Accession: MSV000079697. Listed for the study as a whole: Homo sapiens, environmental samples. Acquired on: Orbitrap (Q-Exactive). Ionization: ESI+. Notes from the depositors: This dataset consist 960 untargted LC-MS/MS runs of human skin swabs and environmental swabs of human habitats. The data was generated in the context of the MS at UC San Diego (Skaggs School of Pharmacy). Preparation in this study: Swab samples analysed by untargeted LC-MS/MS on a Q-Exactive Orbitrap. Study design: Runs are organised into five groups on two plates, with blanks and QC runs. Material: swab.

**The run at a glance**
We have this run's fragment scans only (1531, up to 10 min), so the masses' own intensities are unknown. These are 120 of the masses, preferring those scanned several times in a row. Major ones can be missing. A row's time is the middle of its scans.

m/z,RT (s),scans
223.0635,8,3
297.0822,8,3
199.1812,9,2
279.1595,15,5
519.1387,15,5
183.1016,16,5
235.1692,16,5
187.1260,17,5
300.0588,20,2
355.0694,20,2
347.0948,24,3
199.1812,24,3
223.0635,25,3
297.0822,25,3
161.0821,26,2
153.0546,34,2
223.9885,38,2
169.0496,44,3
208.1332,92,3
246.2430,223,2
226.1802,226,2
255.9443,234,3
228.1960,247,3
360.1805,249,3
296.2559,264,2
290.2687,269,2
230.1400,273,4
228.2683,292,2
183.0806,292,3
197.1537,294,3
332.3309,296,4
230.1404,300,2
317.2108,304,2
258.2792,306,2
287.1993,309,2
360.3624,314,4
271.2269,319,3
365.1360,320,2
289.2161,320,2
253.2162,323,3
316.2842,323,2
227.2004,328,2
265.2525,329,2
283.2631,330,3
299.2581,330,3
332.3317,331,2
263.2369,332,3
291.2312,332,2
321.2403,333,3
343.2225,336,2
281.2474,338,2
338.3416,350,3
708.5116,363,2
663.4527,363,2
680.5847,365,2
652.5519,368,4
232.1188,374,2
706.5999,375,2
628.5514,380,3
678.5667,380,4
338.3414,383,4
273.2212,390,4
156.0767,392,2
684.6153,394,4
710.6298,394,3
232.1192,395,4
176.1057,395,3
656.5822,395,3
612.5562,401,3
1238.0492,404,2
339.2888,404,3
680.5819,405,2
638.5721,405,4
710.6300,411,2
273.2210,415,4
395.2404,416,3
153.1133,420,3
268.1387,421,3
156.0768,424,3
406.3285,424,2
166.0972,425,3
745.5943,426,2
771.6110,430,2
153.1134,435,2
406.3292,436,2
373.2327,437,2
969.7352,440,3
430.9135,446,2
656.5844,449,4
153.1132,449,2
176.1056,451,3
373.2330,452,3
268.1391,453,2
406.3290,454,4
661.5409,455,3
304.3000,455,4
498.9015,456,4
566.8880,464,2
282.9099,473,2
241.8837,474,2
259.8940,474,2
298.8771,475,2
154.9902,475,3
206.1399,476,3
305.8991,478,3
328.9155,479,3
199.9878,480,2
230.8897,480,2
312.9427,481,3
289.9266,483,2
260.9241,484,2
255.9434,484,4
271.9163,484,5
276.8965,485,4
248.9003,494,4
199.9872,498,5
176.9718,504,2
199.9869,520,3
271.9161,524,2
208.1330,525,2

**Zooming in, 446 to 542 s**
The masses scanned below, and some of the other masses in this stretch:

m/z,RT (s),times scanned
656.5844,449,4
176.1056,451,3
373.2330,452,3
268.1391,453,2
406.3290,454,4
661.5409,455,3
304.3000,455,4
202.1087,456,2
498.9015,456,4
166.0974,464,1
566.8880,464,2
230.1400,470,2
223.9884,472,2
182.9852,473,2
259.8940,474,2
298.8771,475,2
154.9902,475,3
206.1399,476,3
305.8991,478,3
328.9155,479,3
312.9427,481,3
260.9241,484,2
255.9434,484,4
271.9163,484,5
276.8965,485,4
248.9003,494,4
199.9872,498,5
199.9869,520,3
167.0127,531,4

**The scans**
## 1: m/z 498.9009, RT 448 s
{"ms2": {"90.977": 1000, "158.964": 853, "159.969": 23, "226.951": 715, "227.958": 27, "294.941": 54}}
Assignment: Reads as salt cluster ion. (p = 0.96)

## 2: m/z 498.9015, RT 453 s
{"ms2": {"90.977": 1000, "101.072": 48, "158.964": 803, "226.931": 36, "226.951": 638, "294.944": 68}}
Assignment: Reads as salt cluster ion. (p = 0.96)

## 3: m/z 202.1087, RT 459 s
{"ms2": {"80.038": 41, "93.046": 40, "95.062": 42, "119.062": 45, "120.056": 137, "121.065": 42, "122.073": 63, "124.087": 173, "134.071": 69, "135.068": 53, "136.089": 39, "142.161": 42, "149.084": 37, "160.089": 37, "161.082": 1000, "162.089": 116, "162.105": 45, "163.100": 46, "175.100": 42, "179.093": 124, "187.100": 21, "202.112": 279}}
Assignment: Ion formula probably C10H12N5+. A better scan would help confirm this. (p = 0.84).
Annotated peaks:
202.112 precursor
161.082 C8H9N4+ (loss of C2H3N)
135.068 C6H7N4+ (loss of C4H5N)
134.071 C7H8N3+ (loss of C3H4N2)
124.087 C6H10N3+ (loss of C4H2N2)
122.073 C6H8N3+ (loss of C4H4N2)
120.056 C6H6N3+ (loss of C4H6N2)
119.062 C7H7N2+ (loss of C3H5N3)
95.062 C5H7N2+

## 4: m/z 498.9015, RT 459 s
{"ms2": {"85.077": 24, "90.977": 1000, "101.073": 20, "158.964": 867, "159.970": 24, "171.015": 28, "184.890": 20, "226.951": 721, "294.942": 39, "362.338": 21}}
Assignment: Reads as salt cluster ion. (p = 0.96)

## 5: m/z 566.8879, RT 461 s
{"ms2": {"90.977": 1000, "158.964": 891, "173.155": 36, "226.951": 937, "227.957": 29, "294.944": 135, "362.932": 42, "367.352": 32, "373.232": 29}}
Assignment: Reads as salt cluster ion. (p = 0.80)

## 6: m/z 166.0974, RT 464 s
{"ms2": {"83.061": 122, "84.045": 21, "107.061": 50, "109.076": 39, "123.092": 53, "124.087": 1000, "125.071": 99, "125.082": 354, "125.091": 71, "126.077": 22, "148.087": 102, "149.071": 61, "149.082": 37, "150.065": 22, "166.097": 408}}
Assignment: Ion C8H12N3O+, likely [M+H]+ of C8H11N3O; structure open. (p = 0.89).
Chance of each structure for C8H11N3O [M+H]+:
N-(2,5-dimethylpyrimidin-4-yl)acetamide, CC(=O)Nc1nc(C)ncc1C (in silico), p=0.09
CC(=O)Nc1cnc(C)nc1C (in silico), p=0.04
CC(=O)Nc1nc(C)cnc1C (in silico), p=0.04
something else, p=0.83
Annotated peaks:
166.097 precursor
149.071 C8H9N2O+ (loss of NH3)
148.087 C8H10N3+ (loss of H2O)
125.071 C6H9N2O+ (loss of C2H3N)
124.087 C6H10N3+ (loss of C2H2O)
123.092 C7H11N2+ (loss of HNCO)
107.061 C6H7N2+ (loss of C2H5NO)
83.061 C4H7N2+ (loss of C4H5NO)

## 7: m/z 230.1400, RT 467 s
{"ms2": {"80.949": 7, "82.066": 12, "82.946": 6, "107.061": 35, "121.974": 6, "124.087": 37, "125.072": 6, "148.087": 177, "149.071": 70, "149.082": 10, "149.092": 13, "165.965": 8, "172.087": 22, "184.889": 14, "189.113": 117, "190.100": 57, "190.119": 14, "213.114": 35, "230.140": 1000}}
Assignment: Ion formula probably C12H16N5+. (p = 0.81). Class: Diazines.
Annotated peaks:
230.140 precursor
213.114 C12H13N4+ (loss of NH3)
189.113 C10H13N4+ (loss of C2H3N)
172.087 C10H10N3+ (loss of C2H6N2)
149.082 C7H9N4+ (loss of C5H7N)
149.071 C6H7N5+•
148.087 C8H10N3+ (loss of C4H6N2)
124.087 C6H10N3+
107.061 C6H7N2+
82.066 C5H8N+

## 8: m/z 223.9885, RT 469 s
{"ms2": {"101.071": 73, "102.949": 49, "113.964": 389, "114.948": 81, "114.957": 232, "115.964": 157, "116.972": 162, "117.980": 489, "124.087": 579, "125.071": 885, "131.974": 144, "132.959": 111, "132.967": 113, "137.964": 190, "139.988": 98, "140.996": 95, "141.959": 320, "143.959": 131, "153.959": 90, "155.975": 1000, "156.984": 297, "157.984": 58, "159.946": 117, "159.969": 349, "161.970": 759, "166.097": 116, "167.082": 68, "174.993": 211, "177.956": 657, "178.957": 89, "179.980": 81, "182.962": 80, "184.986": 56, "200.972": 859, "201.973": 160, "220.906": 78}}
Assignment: Reads as inorganic or metal-containing ion. (p = 0.80)

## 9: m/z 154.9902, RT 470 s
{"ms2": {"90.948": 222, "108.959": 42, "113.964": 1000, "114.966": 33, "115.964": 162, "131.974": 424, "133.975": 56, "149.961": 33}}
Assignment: Reads as inorganic or metal-containing ion. (p = 0.80)

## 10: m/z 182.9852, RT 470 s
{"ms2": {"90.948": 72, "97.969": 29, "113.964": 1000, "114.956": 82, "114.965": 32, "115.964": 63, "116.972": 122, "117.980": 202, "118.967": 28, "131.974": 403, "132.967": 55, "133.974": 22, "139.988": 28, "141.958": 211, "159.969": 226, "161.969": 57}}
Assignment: Reads as inorganic or metal-containing ion. (p = 0.80)

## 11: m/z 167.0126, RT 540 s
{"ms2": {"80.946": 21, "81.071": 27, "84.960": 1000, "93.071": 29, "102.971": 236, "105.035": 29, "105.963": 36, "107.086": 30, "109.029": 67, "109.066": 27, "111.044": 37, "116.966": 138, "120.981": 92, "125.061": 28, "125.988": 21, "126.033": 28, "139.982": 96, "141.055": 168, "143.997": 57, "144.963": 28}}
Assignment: Reads as inorganic or metal-containing ion. (p = 0.80)

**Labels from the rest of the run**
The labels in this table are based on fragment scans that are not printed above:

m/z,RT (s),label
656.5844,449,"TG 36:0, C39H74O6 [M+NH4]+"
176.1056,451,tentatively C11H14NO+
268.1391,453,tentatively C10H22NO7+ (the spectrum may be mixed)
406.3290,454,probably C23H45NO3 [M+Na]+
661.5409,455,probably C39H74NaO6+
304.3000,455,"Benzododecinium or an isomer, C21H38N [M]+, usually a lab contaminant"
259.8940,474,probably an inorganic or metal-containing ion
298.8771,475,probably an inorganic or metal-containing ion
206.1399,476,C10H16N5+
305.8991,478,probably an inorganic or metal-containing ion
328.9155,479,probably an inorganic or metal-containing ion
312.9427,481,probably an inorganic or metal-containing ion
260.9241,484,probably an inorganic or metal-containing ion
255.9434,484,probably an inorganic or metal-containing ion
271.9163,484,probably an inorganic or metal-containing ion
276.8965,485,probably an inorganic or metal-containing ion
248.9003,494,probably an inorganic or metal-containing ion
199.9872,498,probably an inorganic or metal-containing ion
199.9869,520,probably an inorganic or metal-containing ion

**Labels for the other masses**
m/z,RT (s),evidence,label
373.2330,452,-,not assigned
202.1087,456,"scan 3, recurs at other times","tentatively C10H12N5+ (perhaps background, or a peak's tail)"
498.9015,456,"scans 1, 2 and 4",probably a salt cluster ion
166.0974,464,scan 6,probably C8H11N3O [M+H]+
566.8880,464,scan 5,probably a salt cluster ion
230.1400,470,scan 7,tentatively C12H16N5+
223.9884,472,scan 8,probably an inorganic or metal-containing ion
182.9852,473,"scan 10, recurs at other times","probably an inorganic or metal-containing ion (perhaps background, or a peak's tail)"
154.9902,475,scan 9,probably an inorganic or metal-containing ion
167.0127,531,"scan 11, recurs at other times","probably an inorganic or metal-containing ion (perhaps background, or a peak's tail)"